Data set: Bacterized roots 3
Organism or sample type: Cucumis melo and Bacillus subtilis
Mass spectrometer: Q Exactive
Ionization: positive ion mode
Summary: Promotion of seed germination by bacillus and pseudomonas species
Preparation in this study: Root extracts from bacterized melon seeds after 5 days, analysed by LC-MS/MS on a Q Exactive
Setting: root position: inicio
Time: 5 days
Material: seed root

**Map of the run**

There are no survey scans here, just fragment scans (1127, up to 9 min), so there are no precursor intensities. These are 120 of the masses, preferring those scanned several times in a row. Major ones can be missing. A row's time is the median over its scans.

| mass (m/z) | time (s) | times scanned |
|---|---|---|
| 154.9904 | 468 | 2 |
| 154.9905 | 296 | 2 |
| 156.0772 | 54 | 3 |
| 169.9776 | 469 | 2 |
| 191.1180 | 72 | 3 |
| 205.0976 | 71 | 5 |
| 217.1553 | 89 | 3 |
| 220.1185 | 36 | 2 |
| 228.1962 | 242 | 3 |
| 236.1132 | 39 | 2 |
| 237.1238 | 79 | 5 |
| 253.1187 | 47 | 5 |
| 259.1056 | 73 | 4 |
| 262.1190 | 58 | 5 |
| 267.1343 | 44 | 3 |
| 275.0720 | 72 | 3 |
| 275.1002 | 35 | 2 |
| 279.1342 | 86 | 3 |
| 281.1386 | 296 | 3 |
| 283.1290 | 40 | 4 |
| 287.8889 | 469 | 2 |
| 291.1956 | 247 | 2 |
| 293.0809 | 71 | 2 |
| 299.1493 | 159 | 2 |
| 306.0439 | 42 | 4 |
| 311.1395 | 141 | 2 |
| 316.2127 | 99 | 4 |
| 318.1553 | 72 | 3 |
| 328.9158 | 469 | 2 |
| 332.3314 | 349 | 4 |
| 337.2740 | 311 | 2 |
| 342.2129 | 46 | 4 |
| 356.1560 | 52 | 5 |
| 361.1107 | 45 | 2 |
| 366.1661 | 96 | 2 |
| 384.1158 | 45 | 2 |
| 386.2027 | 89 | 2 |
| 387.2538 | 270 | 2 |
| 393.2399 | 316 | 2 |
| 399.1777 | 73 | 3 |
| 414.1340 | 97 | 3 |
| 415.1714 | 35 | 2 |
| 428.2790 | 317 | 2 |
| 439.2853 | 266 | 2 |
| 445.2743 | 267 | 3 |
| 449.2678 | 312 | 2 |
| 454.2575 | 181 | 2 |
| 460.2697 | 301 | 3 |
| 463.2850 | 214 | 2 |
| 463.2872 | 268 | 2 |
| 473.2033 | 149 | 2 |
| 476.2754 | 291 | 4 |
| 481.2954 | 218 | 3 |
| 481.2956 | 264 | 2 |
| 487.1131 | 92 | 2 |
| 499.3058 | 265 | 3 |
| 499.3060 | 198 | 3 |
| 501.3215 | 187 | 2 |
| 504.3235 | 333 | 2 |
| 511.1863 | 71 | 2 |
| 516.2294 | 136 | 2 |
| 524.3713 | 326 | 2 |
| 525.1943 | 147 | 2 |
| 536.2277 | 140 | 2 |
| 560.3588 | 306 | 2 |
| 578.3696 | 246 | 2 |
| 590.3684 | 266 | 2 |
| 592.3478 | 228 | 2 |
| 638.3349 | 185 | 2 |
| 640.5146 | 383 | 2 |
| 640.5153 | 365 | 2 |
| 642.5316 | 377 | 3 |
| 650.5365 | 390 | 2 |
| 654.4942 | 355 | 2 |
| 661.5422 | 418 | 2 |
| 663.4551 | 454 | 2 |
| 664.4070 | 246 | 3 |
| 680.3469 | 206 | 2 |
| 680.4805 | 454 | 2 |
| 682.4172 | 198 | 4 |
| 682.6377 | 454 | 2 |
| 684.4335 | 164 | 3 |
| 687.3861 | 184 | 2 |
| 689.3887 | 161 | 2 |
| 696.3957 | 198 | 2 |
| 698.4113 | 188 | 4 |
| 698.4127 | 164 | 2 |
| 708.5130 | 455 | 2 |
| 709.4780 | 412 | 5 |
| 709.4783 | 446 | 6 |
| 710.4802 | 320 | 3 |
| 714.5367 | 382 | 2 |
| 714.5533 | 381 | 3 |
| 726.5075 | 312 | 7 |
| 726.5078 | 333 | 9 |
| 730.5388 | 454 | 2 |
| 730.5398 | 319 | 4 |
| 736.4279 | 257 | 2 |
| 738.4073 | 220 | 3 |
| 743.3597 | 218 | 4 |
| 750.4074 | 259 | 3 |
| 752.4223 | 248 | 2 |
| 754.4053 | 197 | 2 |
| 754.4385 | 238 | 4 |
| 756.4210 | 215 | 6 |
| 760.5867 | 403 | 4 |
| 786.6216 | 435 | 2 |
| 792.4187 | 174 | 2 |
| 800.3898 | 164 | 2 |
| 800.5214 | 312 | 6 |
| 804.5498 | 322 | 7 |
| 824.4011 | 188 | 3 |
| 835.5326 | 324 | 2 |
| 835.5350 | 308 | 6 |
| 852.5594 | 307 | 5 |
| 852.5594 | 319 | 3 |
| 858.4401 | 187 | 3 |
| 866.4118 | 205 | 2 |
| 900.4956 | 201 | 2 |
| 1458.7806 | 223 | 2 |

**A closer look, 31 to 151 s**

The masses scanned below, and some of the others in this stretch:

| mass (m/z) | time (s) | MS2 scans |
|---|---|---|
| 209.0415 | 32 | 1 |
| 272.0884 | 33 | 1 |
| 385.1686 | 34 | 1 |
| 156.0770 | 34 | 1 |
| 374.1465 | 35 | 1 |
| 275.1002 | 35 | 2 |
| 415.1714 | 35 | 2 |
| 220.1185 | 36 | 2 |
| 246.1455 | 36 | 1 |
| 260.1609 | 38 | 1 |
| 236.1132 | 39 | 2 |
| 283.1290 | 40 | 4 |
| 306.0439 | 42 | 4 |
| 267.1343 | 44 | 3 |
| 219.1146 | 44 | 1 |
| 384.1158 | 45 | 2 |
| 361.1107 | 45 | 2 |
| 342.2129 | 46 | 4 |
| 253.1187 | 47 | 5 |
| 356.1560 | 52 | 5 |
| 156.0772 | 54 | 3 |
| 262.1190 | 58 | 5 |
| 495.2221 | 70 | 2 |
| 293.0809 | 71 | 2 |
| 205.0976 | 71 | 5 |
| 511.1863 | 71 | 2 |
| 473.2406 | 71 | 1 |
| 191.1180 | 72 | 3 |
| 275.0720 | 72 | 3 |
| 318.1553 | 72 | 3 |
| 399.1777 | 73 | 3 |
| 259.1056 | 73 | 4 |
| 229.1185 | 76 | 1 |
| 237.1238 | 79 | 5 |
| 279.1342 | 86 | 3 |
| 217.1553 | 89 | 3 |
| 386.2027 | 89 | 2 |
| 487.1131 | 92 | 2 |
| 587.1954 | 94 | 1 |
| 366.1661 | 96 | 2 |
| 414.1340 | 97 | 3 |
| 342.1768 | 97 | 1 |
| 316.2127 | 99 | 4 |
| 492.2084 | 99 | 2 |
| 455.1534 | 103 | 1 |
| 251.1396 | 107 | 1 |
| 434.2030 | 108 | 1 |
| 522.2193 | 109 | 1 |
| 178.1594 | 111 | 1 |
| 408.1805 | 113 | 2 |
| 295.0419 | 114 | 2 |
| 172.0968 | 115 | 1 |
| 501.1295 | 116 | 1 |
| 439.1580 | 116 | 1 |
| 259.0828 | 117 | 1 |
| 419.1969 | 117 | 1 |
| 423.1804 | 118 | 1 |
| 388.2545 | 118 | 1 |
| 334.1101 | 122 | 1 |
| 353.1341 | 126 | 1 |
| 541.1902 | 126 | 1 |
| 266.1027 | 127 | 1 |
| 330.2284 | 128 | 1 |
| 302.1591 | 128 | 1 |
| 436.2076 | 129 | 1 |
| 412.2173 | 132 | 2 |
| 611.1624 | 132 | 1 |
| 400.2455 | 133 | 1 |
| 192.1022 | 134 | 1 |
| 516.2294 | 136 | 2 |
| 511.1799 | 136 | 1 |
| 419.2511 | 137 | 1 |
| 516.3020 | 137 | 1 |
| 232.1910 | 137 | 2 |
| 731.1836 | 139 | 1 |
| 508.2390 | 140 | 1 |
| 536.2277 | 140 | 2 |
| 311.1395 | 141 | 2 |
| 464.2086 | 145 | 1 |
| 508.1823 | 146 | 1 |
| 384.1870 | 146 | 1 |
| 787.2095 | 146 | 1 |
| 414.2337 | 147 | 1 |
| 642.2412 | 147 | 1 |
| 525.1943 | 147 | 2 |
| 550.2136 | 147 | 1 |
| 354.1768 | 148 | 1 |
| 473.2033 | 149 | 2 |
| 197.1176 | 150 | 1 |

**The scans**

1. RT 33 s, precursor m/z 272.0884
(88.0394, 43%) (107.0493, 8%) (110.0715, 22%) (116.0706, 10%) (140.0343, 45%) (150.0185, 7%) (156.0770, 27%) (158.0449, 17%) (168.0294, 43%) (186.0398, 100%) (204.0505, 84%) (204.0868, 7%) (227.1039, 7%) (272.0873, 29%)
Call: C10H14N3O6+; most likely C10H13N3O6 as [M+H]+. No structure assigned. Class: Carboxylic acids and derivatives.
Peak formulas, by exact mass: 88.0394: C3H6NO2+; 107.0493: C7H7O+; 110.0715: C5H8N3+; 116.0706: C5H10NO2+; 140.0343: C6H6NO3+; 150.0185: C7H4NO3+; 156.0770: C6H10N3O2+; 158.0449: C6H8NO4+; 168.0294: C7H6NO4+; 186.0398: C7H8NO5+; 204.0505: C7H10NO6+; 204.0868: C8H14NO5+; 272.0873: C10H14N3O6+ (precursor)

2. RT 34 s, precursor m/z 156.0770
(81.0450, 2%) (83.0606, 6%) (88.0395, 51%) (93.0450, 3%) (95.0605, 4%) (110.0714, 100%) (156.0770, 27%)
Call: The ion is C6H10N3O2+. Class: Carboxylic acids and derivatives.
Peak formulas, by exact mass: 83.0606: C4H7N2+; 88.0395: C3H6NO2+; 110.0714: C5H8N3+; 156.0770: C6H10N3O2+ (precursor)

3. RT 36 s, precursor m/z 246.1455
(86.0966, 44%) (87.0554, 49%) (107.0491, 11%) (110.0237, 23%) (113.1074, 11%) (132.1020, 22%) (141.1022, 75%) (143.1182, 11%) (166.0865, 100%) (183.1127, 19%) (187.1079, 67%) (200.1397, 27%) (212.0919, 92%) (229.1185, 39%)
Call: C10H20N3O4+; most likely C10H19N3O4 as [M+H]+. No structure assigned. Class: Carboxylic acids and derivatives.
Chance of each structure for C10H19N3O4 [M+H]+: 18% Asparaginyl-Isoleucine, CCC(C)C(NC(=O)C(N)CC(N)=O)C(=O)O; 4% Asn-Leu, CC(C)CC(NC(=O)C(N)CC(N)=O)C(=O)O; 78% something else
Peak formulas, by exact mass: 86.0966: C5H12N+; 87.0554: C3H7N2O+; 107.0491: C7H7O+; 110.0237: C5H4NO2+; 113.1074: C6H13N2+; 132.1020: C6H14NO2+; 141.1022: C7H13N2O+; 143.1182: C7H15N2O+; 166.0865: C9H12NO2+; 183.1127: C9H15N2O2+; 187.1079: C8H15N2O3+; 200.1397: C9H18N3O2+; 229.1185: C10H17N2O4+

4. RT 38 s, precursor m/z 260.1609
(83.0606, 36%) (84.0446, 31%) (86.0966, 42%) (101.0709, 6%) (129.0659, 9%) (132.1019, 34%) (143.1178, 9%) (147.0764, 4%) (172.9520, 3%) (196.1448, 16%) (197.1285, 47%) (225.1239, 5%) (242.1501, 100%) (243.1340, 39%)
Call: C11H22N3O4+; most likely C11H21N3O4 as [M+H]+. No structure assigned. Class: Carboxylic acids and derivatives.
Chance of each structure for C11H21N3O4 [M+H]+: 10% Gln-Ile, CCC(C)C(NC(=O)C(N)CCC(N)=O)C(=O)O; 6% Gln-Leu, CC(C)CC(NC(=O)C(N)CCC(N)=O)C(=O)O; 84% something else
Peak formulas, by exact mass: 83.0606: C4H7N2+; 84.0446: C4H6NO+; 86.0966: C5H12N+; 101.0709: C4H9N2O+; 129.0659: C5H9N2O2+; 132.1019: C6H14NO2+; 143.1178: C7H15N2O+; 196.1448: C10H18N3O+; 197.1285: C10H17N2O2+; 225.1239: C11H17N2O3+; 242.1501: C11H20N3O3+; 243.1340: C11H19N2O4+

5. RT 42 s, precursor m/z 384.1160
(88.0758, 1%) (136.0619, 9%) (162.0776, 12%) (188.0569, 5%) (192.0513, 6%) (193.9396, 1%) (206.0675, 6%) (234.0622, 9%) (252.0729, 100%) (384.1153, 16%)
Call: [M+H]+ of S-N6-succinyladenosine (C14H17N5O8); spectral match. O=C(O)CC(Nc1ncnc2c1ncn2C1OC(CO)C(O)C1O)C(=O)O. (Nucleosides, nucleotides, and analogues / Purine nucleosides).
Peak formulas, by exact mass: 136.0619: C5H6N5+ protonated adenine; 162.0776: C7H8N5+; 188.0569: C8H6N5O+; 206.0675: C8H8N5O2+; 234.0622: C9H8N5O3+; 252.0729: C9H10N5O4+ (piece *n1cnc2c(NC(CC(=O)O)C(=O)O)ncnc21); 384.1153: C14H18N5O8+ (precursor)

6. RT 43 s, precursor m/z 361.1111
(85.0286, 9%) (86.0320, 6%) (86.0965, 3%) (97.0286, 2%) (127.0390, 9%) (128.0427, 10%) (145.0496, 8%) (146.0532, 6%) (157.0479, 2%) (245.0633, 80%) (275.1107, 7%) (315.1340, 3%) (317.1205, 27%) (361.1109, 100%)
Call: C13H22NaO10+; most likely C13H22O10 as [M+Na]+. No structure assigned. This ion alone may not settle the call.
Peak formulas, by exact mass: 85.0286: C4H5O2+; 127.0390: C6H7O3+; 145.0496: C6H9O4+; 245.0633: C8H14NaO7+; 275.1107: C10H20NaO7+; 317.1205: C12H22NaO8+; 361.1109: C13H22NaO10+ (precursor)

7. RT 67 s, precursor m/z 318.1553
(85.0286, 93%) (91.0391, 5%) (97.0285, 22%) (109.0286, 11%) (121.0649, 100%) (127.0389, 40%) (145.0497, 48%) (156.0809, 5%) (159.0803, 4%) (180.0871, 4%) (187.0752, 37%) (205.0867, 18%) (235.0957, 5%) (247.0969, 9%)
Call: Putatively Salidroside (C14H20O7, [M+NH4]+): OCC1OC(OCCc2ccc(O)cc2)C(O)C(O)C1O Could also be 2-[4-(2-hydroxyethyl)phenoxy]-6-(hydroxymethyl)oxane-3,4,5-triol (OCCc1ccc(OC2OC(CO)C(O)C(O)C2O)cc1). (Organic oxygen compounds > Organooxygen compounds).
Peak formulas, by exact mass: 85.0286: C4H5O2+; 91.0391: C3H7O3+; 97.0285: C5H5O2+; 109.0286: C6H5O2+; 121.0649: C8H9O+; 127.0389: C6H7O3+; 145.0497: C6H9O4+; 159.0803: C11H11O+; 187.0752: C12H11O2+; 205.0867: C12H13O3+

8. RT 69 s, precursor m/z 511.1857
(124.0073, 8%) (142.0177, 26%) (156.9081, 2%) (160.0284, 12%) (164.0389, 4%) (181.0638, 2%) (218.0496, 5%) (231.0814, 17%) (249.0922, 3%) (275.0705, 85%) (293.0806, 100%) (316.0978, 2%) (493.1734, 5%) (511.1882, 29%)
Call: C23H24FN8O5+ fits the precursor's mass; [M+H]+ of C23H23FN8O5. Structure not assigned.
Peak formulas, by exact mass: 142.0177: C5H3FN2O2+•; 160.0284: C5H5FN2O3+•; 493.1734: C23H22FN8O4+; 511.1882: C23H24FN8O5+ (precursor)

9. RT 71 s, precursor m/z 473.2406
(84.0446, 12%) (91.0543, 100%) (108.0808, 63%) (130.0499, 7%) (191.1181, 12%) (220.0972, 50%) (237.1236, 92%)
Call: The ion is C24H33N4O6+. Class: Carboxylic acids and derivatives.
Peak formulas, by exact mass: 84.0446: C4H6NO+; 91.0543: C7H7+; 108.0808: C7H10N+; 130.0499: C5H8NO3+; 191.1181: C11H15N2O+; 220.0972: C12H14NO3+; 237.1236: C12H17N2O3+

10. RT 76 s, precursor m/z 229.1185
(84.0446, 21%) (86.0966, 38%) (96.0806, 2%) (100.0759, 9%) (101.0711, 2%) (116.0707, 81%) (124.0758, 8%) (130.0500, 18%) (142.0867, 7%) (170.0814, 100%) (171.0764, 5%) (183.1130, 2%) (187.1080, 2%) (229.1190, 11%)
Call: C10H17N2O4+; most likely C10H16N2O4 as [M+H]+. No structure assigned. Class: Carboxylic acids and derivatives.
Peak formulas, by exact mass: 84.0446: C4H6NO+; 86.0966: C5H12N+; 100.0759: C5H10NO+; 116.0707: C5H10NO2+; 124.0758: C7H10NO+; 130.0500: C5H8NO3+; 142.0867: C7H12NO2+; 170.0814: C8H12NO3+; 171.0764: C7H11N2O3+; 229.1190: C10H17N2O4+ (precursor)

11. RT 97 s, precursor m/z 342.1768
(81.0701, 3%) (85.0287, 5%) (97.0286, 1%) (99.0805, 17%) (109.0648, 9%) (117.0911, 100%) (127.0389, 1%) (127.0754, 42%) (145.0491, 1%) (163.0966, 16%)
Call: C13H28NO9+; most likely C13H24O9 as [M+NH4]+. No structure assigned. Class: Fatty Acyls.
Peak formulas, by exact mass: 85.0287: C4H5O2+; 99.0805: C6H11O+; 109.0648: C7H9O+; 117.0911: C6H13O2+; 127.0754: C7H11O2+; 163.0966: C7H15O4+

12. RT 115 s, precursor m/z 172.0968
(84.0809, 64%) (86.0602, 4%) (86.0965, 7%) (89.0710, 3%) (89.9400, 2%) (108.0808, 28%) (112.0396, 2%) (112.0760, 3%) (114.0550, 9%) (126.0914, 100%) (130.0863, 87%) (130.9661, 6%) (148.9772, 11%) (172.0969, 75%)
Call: C8H14NO3+; most likely C8H13NO3 as [M+H]+. No structure assigned. Class: Carboxylic acids and derivatives.
Peak formulas, by exact mass: 84.0809: C5H10N+; 86.0965: C5H12N+; 108.0808: C7H10N+; 114.0550: C5H8NO2+; 126.0914: C7H12NO+; 130.0863: C6H12NO2+; 172.0969: C8H14NO3+ (precursor)

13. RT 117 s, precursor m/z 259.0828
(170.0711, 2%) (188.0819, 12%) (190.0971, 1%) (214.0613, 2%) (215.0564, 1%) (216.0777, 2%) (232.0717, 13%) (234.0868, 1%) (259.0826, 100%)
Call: C12H11N4O3+; most likely C12H10N4O3 as [M+H]+. No structure assigned. Class: Pteridines and derivatives.
Chance of each structure for C12H10N4O3 [M+H]+: 10% 8-methoxy-7-methyl-1H-benzo[g]pteridine-2,4-dione, COc1cc2nc3[nH]c(=O)[nH]c(=O)c3nc2cc1C; 7% 11-hydroxylumichrome, Cc1cc2nc3[nH]c(=O)[nH]c(=O)c3nc2cc1CO; 83% something else
Peak formulas, by exact mass: 170.0711: C10H8N3+; 188.0819: C10H10N3O+; 214.0613: C11H8N3O2+; 215.0564: C10H7N4O2+; 216.0777: C11H10N3O2+; 232.0717: C11H10N3O3+; 259.0826: C12H11N4O3+ (precursor)

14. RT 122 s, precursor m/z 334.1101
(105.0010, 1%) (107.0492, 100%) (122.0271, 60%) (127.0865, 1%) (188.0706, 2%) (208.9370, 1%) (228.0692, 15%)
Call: C17H20NO4S+; most likely C17H19NO4S as [M+H]+. No structure assigned. Class: Carboxylic acids and derivatives.
Peak formulas, by exact mass: 107.0492: C7H7O+; 122.0271: C3H8NO2S+; 228.0692: C10H14NO3S+

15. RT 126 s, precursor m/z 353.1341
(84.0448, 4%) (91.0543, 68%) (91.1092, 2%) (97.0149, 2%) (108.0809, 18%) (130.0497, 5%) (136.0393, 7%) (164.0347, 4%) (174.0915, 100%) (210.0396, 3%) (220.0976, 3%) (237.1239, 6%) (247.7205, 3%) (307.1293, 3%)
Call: Formula candidates: C16H21N2O7+ 0.79. If right, neutral C16H20N2O7, [M+H]+. If C16H21N2O7+: assigned ions: 237.1239 C12H17N2O3+, 174.0915 C11H12NO+, 136.0393 C7H6NO2+, 130.0497 C5H8NO3+, 108.0809 C7H10N+, 91.0543 C7H7+.

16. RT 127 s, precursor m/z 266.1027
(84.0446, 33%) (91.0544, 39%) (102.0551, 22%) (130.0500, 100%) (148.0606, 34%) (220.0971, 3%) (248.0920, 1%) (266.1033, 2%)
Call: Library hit: N-Phenylacetylglutamic acid; C13H15NO5; [M+H]+; O=C(O)CCC(NC(=O)Cc1ccccc1)C(=O)O. (Organic acids and derivatives / Carboxylic acids and derivatives).
Peak formulas, by exact mass: 84.0446: C4H6NO+; 91.0544: C7H7+ benzyl/tropylium; 102.0551: C4H8NO2+; 130.0500: C5H8NO3+; 148.0606: C5H10NO4+ (piece *NC(CCC(=O)O)C(=O)O); 220.0971: C12H14NO3+; 266.1033: C13H16NO5+ (precursor)

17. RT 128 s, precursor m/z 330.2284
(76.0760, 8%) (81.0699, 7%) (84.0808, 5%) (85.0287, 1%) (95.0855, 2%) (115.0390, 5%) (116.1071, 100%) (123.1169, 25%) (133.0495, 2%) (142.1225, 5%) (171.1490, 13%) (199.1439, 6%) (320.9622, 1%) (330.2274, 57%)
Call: C17H32NO5+; most likely C17H31NO5 as [M+H]+. No structure assigned. Class: Fatty Acyls.
Chance of each structure for C17H31NO5 [M+H]+: 9% COCCN1C(C)(C)CC(OC(=O)CCCC(=O)O)CC1(C)C (in silico); 6% COCCN1C(C)(C)CC(OC(=O)CCC(=O)OC)CC1(C)C (in silico); 85% something else
Peak formulas, by exact mass: 76.0760: C3H10NO+; 81.0699: C6H9+; 84.0808: C5H10N+; 115.0390: C5H7O3+; 116.1071: C6H14NO+; 123.1169: C9H15+; 142.1225: C8H16NO+; 330.2274: C17H32NO5+ (precursor)

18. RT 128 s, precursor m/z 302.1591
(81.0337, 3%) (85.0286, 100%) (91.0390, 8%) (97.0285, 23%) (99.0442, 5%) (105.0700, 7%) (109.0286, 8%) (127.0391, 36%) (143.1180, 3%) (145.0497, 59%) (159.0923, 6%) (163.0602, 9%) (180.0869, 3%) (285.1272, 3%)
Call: C14H20O6, seen as [M+NH4]+. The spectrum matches Phenylethyl 2-Glucoside, OCC1OC(OCCc2ccccc2)C(O)C(O)C1O (MSI level 2). No standard was run, so an isomer is possible. Class: Organic oxygen compounds / Organooxygen compounds.
Peak formulas, by exact mass: 81.0337: C5H5O+; 85.0286: C4H5O2+; 91.0390: C3H7O3+; 97.0285: C5H5O2+; 99.0442: C5H7O2+; 105.0700: C8H9+; 109.0286: C6H5O2+; 127.0391: C6H7O3+; 145.0497: C6H9O4+; 163.0602: C6H11O5+; 180.0869: C6H14NO5+

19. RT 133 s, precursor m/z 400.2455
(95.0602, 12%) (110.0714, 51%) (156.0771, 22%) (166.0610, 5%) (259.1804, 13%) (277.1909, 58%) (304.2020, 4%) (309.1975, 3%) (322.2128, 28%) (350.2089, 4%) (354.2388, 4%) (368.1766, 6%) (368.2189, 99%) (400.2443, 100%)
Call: Tentative composition C19H34N3O6+.
Peak formulas, by exact mass: 95.0602: C5H7N2+; 110.0714: C5H8N3+; 156.0771: C6H10N3O2+; 166.0610: C7H8N3O2+; 259.1804: C16H23N2O+; 277.1909: C16H25N2O2+; 322.2128: C17H28N3O3+; 368.2189: C18H30N3O5+; 400.2443: C19H34N3O6+ (precursor)

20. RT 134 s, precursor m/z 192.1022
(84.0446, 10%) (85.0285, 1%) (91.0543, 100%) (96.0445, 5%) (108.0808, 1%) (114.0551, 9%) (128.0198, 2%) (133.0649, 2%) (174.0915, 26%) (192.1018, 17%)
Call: The ion is C11H14NO2+. Possibly formed in the source.
Peak formulas, by exact mass: 84.0446: C4H6NO+; 91.0543: C7H7+; 96.0445: C5H6NO+; 114.0551: C5H8NO2+; 174.0915: C11H12NO+; 192.1018: C11H14NO2+ (precursor)

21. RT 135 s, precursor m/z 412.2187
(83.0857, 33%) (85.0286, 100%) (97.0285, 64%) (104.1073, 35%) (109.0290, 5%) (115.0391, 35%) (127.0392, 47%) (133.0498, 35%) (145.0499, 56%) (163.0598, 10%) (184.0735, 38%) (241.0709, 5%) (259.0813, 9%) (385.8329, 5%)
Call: Fragments with one fitting formula: 145.0499 C6H9O4+, 133.0498 C5H9O4+, 127.0392 C6H7O3+, 115.0391 C5H7O3+, 104.1073 C5H14NO+, 97.0285 C5H5O2+, 85.0286 C4H5O2+, 83.0857 C6H11+.

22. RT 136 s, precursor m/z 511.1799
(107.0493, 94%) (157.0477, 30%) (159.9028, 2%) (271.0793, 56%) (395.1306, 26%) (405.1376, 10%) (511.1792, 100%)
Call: C22H32NaO12+; most likely C22H32O12 as [M+Na]+. No structure assigned.
Peak formulas, by exact mass: 107.0493: C7H7O+; 157.0477: C5H10NaO4+; 271.0793: C10H16NaO7+; 395.1306: C17H24NaO9+; 405.1376: C15H26NaO11+; 511.1792: C22H32NaO12+ (precursor)

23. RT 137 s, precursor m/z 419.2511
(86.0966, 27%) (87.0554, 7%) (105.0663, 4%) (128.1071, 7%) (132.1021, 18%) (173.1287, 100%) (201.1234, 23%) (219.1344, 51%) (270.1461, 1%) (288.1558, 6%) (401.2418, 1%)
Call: C18H35N4O7+; most likely C18H34N4O7 as [M+H]+. No structure assigned. Class: Polypeptides.
Chance of each structure for C18H34N4O7 [M+H]+: 4% CC(C)CC(NC(=O)C(CO)NC(=O)C(CC(C)C)NC(=O)C(N)CO)C(=O)O (in silico); 3% CCC(C)C(NC(=O)C(N)CO)C(=O)NC(CO)C(=O)NC(CC(C)C)C(=O)O (in silico); 3% CCC(C)C(NC(=O)C(CO)NC(=O)C(NC(=O)C(N)CO)C(C)CC)C(=O)O (in silico); 90% something else
Peak formulas, by exact mass: 86.0966: C5H12N+; 87.0554: C3H7N2O+; 128.1071: C7H14NO+; 132.1021: C6H14NO2+; 173.1287: C8H17N2O2+; 201.1234: C9H17N2O3+; 219.1344: C9H19N2O4+; 288.1558: C12H22N3O5+

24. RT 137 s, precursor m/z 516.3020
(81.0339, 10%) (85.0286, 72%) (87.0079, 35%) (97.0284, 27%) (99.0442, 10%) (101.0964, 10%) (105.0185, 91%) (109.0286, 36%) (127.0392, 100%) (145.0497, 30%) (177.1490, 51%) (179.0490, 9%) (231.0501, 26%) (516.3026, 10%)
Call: C22H46NO12+; most likely C22H42O12 as [M+NH4]+. No structure assigned. Class: Fatty Acyls.
Peak formulas, by exact mass: 81.0339: C5H5O+; 85.0286: C4H5O2+; 87.0079: C3H3O3+; 97.0284: C5H5O2+; 99.0442: C5H7O2+; 101.0964: C6H13O+; 105.0185: C3H5O4+; 109.0286: C6H5O2+; 127.0392: C6H7O3+; 145.0497: C6H9O4+; 177.1490: C9H21O3+; 179.0490: C13H7O+; 231.0501: C9H11O7+; 516.3026: C22H46NO12+ (precursor)

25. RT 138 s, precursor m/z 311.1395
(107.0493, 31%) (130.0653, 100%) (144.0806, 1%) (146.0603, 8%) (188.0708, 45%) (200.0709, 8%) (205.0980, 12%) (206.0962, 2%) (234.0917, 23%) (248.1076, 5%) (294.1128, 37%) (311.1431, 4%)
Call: Tentatively O=C(O)C(Cc1c[nH]c2ccccc12)NCc1ccc(O)cc1 or a related isomer (C18H18N2O3, [M+H]+).
Chance of each structure for C18H18N2O3 [M+H]+: 31% O=C(O)C(Cc1c[nH]c2ccccc12)NCc1ccc(O)cc1; 69% something else
Peak formulas, by exact mass: 107.0493: C7H7O+; 130.0653: C9H8N+; 146.0603: C9H8NO+; 188.0708: C11H10NO2+; 200.0709: C12H10NO2+; 205.0980: C11H13N2O2+; 234.0917: C16H12NO+; 248.1076: C17H14NO+; 294.1128: C18H16NO3+

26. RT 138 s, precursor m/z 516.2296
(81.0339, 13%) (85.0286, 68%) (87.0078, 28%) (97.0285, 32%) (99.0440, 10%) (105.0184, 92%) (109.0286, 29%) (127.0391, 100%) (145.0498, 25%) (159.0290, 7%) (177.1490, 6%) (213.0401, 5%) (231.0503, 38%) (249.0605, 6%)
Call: C20H38NO14+; most likely C20H34O14 as [M+NH4]+. No structure assigned.
Peak formulas, by exact mass: 81.0339: C5H5O+; 85.0286: C4H5O2+; 87.0078: C3H3O3+; 97.0285: C5H5O2+; 99.0440: C5H7O2+; 105.0184: C3H5O4+; 109.0286: C6H5O2+; 127.0391: C6H7O3+; 145.0498: C6H9O4+; 159.0290: C6H7O5+; 177.1490: C9H21O3+; 213.0401: C9H9O6+; 231.0503: C9H11O7+; 249.0605: C9H13O8+

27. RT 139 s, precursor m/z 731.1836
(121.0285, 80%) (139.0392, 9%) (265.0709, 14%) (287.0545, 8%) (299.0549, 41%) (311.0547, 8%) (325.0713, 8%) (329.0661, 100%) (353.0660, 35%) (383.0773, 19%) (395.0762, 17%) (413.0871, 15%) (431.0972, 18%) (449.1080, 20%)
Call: C34H35O18+; most likely C34H34O18 as [M+H]+. No structure assigned. Class: Flavonoids.
Peak formulas, by exact mass: 121.0285: C7H5O2+; 139.0392: C7H7O3+; 265.0709: C13H13O6+; 287.0545: C15H11O6+; 299.0549: C16H11O6+; 311.0547: C17H11O6+; 325.0713: C18H13O6+; 329.0661: C17H13O7+; 353.0660: C19H13O7+; 383.0773: C20H15O8+; 395.0762: C21H15O8+; 413.0871: C21H17O9+; 431.0972: C21H19O10+; 449.1080: C21H21O11+

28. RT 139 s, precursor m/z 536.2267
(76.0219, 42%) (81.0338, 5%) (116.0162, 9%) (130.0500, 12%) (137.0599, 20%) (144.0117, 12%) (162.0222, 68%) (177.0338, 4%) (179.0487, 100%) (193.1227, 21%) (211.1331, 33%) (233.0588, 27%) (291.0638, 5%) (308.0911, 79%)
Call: C22H38N3O10S+; most likely C22H37N3O10S as [M+H]+. No structure assigned. Class: Carboxylic acids and derivatives.
Peak formulas, by exact mass: 76.0219: C2H6NS+; 81.0338: C5H5O+; 116.0162: C4H6NOS+; 130.0500: C5H8NO3+; 137.0599: C8H9O2+; 144.0117: C5H6NO2S+; 162.0222: C5H8NO3S+; 193.1227: C12H17O2+; 211.1331: C12H19O3+; 233.0588: C8H13N2O4S+; 308.0911: C10H18N3O6S+

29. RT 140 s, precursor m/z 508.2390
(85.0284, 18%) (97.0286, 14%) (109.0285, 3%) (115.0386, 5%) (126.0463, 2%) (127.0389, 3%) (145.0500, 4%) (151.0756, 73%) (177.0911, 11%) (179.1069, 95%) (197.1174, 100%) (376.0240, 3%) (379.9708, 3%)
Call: C22H38NO12+; most likely C22H34O12 as [M+NH4]+. No structure assigned.
Peak formulas, by exact mass: 85.0284: C4H5O2+; 97.0286: C5H5O2+; 115.0386: C5H7O3+; 151.0756: C9H11O2+; 177.0911: C11H13O2+; 179.1069: C11H15O2+; 197.1174: C11H17O3+

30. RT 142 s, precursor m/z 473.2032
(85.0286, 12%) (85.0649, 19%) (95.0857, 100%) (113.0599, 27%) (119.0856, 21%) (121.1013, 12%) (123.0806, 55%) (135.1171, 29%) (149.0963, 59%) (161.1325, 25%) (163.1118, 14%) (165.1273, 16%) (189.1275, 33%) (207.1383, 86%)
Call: The ion is C22H33O11+.
Peak formulas, by exact mass: 85.0286: C4H5O2+; 85.0649: C5H9O+; 95.0857: C7H11+; 113.0599: C6H9O2+; 119.0856: C9H11+; 121.1013: C9H13+; 123.0806: C8H11O+; 135.1171: C10H15+; 149.0963: C10H13O+; 161.1325: C12H17+; 163.1118: C11H15O+; 165.1273: C11H17O+; 189.1275: C13H17O+; 207.1383: C13H19O2+

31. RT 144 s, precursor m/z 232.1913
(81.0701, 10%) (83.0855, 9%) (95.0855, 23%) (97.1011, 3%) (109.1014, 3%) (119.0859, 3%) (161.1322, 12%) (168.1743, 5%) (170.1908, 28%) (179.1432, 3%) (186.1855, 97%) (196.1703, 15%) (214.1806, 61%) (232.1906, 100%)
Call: C12H26NO3+; most likely C12H25NO3 as [M+H]+. No structure assigned. This scan alone may not settle the call.
Chance of each structure for C12H25NO3 [M+H]+: 35% 2-amino-3-hydroxydodecanoic acid, CCCCCCCCCC(O)C(N)C(=O)O; 5% 2-amino-12-hydroxydodecanoic acid, NC(CCCCCCCCCCO)C(=O)O; 60% something else
Peak formulas, by exact mass: 81.0701: C6H9+; 83.0855: C6H11+; 95.0855: C7H11+; 161.1322: C12H17+; 168.1743: C11H22N+; 170.1908: C11H24N+; 186.1855: C11H24NO+; 196.1703: C12H22NO+; 214.1806: C12H24NO2+; 232.1906: C12H26NO3+ (precursor)

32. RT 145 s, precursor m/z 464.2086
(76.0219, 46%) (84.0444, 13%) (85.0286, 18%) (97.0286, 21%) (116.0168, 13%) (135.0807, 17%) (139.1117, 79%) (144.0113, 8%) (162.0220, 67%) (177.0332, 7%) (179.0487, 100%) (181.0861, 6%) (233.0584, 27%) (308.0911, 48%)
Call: C19H34N3O8S+; most likely C19H33N3O8S as [M+H]+. No structure assigned. Class: Carboxylic acids and derivatives.
Chance of each structure for C19H33N3O8S [M+H]+: 43% GSHNA, CCCCCC1OC(O)CC1SCC(NC(=O)CCC(N)C(=O)O)C(=O)NCC(=O)O; 22% 4-hydroxynonenal glutathione, CCCCCC(O)C(CC=O)SCC(NC(=O)CCC(N)C(=O)O)C(=O)NCC(=O)O; 3% CCCCCC(O)CC=C(O)NC(CCC(=O)NC(CS)C(=O)NCC(=O)O)C(=O)O; 32% something else
Peak formulas, by exact mass: 76.0219: C2H6NS+; 84.0444: C4H6NO+; 85.0286: C4H5O2+; 97.0286: C5H5O2+; 116.0168: C4H6NOS+; 135.0807: C9H11O+; 139.1117: C9H15O+; 144.0113: C5H6NO2S+; 162.0220: C5H8NO3S+; 181.0861: C10H13O3+; 308.0911: C10H18N3O6S+

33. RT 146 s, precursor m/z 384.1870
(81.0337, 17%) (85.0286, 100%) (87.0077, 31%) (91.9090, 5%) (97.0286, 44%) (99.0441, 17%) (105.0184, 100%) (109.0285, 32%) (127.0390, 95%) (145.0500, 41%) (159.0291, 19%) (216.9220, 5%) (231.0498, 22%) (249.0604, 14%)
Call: C15H30NO10+; most likely C15H26O10 as [M+NH4]+. No structure assigned. Class: Organooxygen compounds.
Chance of each structure for C15H26O10 [M+NH4]+: 19% CCCCOCCOC1OC(COC(=O)CC(=O)O)C(O)C(O)C1O (in silico); 81% something else
Peak formulas, by exact mass: 81.0337: C5H5O+; 85.0286: C4H5O2+; 87.0077: C3H3O3+; 97.0286: C5H5O2+; 99.0441: C5H7O2+; 105.0184: C3H5O4+; 109.0285: C6H5O2+; 127.0390: C6H7O3+; 145.0500: C6H9O4+; 159.0291: C6H7O5+

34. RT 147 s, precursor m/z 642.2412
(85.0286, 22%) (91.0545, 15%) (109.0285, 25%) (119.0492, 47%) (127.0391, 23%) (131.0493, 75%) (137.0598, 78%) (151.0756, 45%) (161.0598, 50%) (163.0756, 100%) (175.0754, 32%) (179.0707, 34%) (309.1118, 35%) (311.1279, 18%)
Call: C29H40NO15+; most likely C29H36O15 as [M+NH4]+. No structure assigned.
Chance of each structure for C29H36O15 [M+NH4]+: 6% COc1cc(C=CCO)ccc1OC(CO)C(O)c1ccc(OC2OC(COC(=O)CC(=O)O)C(O)C(O)C2O)c(OC)c1 (in silico); 4% COc1cc(C(OC2OC(COC(=O)CC(=O)O)C(O)C(O)C2O)C(CO)Oc2ccc(C=CCO)cc2OC)ccc1O (in silico); 90% something else
Peak formulas, by exact mass: 85.0286: C4H5O2+; 91.0545: C7H7+; 109.0285: C6H5O2+; 119.0492: C8H7O+; 127.0391: C6H7O3+; 131.0493: C9H7O+; 137.0598: C8H9O2+; 151.0756: C9H11O2+; 161.0598: C10H9O2+; 163.0756: C10H11O2+; 175.0754: C11H11O2+; 179.0707: C10H11O3+; 309.1118: C19H17O4+; 311.1279: C19H19O4+

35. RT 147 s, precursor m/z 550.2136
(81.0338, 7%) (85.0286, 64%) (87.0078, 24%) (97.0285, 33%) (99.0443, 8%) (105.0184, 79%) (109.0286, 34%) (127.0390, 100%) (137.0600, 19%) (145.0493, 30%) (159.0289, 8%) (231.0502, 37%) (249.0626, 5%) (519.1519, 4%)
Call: C23H36NO14+; most likely C23H32O14 as [M+NH4]+. No structure assigned. Class: Organooxygen compounds.
Peak formulas, by exact mass: 81.0338: C5H5O+; 85.0286: C4H5O2+; 87.0078: C3H3O3+; 97.0285: C5H5O2+; 99.0443: C5H7O2+; 105.0184: C3H5O4+; 109.0286: C6H5O2+; 127.0390: C6H7O3+; 137.0600: C8H9O2+; 145.0493: C6H9O4+; 159.0289: C6H7O5+; 231.0502: C9H11O7+

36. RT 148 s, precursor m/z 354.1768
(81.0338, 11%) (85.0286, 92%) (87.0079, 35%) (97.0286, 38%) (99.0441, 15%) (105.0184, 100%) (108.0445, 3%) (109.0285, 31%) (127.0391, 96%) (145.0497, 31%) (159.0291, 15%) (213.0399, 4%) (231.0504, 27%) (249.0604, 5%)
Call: C14H28NO9+; most likely C14H24O9 as [M+NH4]+. No structure assigned. Class: Fatty Acyls.
Chance of each structure for C14H24O9 [M+NH4]+: 7% CC(C)CCOC1OC(COC(=O)CC(=O)O)C(O)C(O)C1O (in silico); 5% CCCCCOC1OC(COC(=O)CC(=O)O)C(O)C(O)C1O (in silico); 88% something else
Peak formulas, by exact mass: 81.0338: C5H5O+; 85.0286: C4H5O2+; 87.0079: C3H3O3+; 97.0286: C5H5O2+; 99.0441: C5H7O2+; 105.0184: C3H5O4+; 109.0285: C6H5O2+; 127.0391: C6H7O3+; 145.0497: C6H9O4+; 159.0291: C6H7O5+

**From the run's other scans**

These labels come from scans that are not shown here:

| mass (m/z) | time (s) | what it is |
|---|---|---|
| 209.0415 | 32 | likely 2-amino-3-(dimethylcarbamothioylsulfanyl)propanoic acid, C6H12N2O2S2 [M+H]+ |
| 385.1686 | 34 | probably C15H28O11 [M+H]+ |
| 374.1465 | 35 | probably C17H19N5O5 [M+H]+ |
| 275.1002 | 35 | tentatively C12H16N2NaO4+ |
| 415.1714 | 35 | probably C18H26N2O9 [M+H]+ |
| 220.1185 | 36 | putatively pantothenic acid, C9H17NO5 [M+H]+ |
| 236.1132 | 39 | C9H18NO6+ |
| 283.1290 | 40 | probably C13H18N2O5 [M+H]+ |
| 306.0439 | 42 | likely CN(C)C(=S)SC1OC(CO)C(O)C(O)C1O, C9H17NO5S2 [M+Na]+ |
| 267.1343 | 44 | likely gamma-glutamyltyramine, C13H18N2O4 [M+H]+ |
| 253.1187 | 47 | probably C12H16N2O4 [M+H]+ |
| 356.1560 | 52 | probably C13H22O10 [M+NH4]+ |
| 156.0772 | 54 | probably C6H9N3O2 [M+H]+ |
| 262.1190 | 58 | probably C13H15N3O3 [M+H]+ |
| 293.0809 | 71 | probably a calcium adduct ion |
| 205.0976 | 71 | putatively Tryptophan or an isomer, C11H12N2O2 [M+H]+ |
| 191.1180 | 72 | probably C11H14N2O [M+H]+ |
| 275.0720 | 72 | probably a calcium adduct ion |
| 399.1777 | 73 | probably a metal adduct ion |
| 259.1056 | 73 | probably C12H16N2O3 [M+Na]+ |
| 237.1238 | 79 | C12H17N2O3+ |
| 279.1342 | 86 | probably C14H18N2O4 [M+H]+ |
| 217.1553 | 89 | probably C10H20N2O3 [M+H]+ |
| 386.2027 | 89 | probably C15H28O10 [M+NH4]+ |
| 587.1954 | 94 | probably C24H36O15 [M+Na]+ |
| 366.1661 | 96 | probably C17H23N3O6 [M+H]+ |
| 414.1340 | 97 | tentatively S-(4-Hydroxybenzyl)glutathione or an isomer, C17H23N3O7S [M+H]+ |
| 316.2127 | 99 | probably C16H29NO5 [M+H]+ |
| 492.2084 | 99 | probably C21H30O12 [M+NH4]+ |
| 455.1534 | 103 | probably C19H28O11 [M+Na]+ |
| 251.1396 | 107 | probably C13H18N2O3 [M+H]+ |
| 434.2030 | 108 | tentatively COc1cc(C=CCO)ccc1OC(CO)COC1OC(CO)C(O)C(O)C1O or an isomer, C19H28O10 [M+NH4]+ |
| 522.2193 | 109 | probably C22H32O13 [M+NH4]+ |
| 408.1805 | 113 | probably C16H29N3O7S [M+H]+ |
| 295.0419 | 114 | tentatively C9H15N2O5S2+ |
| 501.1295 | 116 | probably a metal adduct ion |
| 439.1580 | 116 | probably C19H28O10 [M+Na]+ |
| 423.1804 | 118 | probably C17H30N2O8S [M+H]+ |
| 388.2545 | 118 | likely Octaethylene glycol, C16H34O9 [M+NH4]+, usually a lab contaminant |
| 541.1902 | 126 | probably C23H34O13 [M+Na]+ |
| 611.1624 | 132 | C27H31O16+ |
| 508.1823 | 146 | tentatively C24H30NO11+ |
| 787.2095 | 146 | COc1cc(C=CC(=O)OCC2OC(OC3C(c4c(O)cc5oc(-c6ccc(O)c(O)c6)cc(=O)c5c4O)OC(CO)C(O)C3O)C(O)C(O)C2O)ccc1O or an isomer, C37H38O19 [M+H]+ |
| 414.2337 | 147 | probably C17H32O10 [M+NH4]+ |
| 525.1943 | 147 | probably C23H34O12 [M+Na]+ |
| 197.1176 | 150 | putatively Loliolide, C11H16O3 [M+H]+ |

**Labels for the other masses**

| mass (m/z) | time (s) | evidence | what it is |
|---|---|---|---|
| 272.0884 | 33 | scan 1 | probably C10H13N3O6 [M+H]+ |
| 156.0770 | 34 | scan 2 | C6H10N3O2+ |
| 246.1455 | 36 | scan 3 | probably C10H19N3O4 [M+H]+ |
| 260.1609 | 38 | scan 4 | probably C11H21N3O4 [M+H]+ |
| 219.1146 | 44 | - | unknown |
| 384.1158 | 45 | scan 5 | putatively S-N6-succinyladenosine, C14H17N5O8 [M+H]+ |
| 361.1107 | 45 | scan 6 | probably C13H22O10 [M+Na]+ |
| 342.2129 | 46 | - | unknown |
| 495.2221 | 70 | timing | probably [2M+Na]+ of the molecule that gives 259.1056 (C12H16N2O3) |
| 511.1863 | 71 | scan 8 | probably C23H23FN8O5 [M+H]+ |
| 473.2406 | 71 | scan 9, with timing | probably [2M+H]+ of the molecule that gives 259.1056 (C12H16N2O3) |
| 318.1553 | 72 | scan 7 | putatively Salidroside or an isomer, C14H20O7 [M+NH4]+ |
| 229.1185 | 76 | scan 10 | probably C10H16N2O4 [M+H]+ |
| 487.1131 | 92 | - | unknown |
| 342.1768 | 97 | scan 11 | probably C13H24O9 [M+NH4]+ |
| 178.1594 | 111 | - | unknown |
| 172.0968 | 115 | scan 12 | probably C8H13NO3 [M+H]+ |
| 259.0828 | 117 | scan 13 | probably C12H10N4O3 [M+H]+ |
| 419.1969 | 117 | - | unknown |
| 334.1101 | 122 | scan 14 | probably C17H19NO4S [M+H]+ |
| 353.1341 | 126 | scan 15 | unknown |
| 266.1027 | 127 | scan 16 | putatively N-Phenylacetylglutamic acid, C13H15NO5 [M+H]+ |
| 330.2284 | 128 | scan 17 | probably C17H31NO5 [M+H]+ |
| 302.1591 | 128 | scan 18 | putatively Phenylethyl 2-Glucoside or an isomer, C14H20O6 [M+NH4]+ |
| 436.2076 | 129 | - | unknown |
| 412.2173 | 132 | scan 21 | unknown |
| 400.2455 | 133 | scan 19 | tentatively C19H34N3O6+ |
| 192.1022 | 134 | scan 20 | C11H14NO2+ |
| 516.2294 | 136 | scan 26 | probably C20H34O14 [M+NH4]+ |
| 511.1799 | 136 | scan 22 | probably C22H32O12 [M+Na]+ |
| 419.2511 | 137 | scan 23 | probably C18H34N4O7 [M+H]+ |
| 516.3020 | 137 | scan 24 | probably C22H42O12 [M+NH4]+ |
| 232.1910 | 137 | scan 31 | probably C12H25NO3 [M+H]+ |
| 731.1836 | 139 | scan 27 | probably C34H34O18 [M+H]+ |
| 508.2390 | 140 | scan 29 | probably C22H34O12 [M+NH4]+ |
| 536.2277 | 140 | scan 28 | probably C22H37N3O10S [M+H]+ |
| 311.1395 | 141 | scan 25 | tentatively O=C(O)C(Cc1c[nH]c2ccccc12)NCc1ccc(O)cc1 or an isomer, C18H18N2O3 [M+H]+ |
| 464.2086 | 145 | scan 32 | probably C19H33N3O8S [M+H]+ |
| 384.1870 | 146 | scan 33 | probably C15H26O10 [M+NH4]+ |
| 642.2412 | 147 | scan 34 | probably C29H36O15 [M+NH4]+ |
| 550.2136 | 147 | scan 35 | probably C23H32O14 [M+NH4]+ |
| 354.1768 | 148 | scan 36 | probably C14H24O9 [M+NH4]+ |
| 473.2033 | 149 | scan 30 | C22H33O11+ |

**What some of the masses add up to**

- At 73 s, 3 masses probably come from one molecule, C12H16N2O3: 259.1056 [M+Na]+, 473.2406 [2M+H]+ and 495.2221 [2M+Na]+.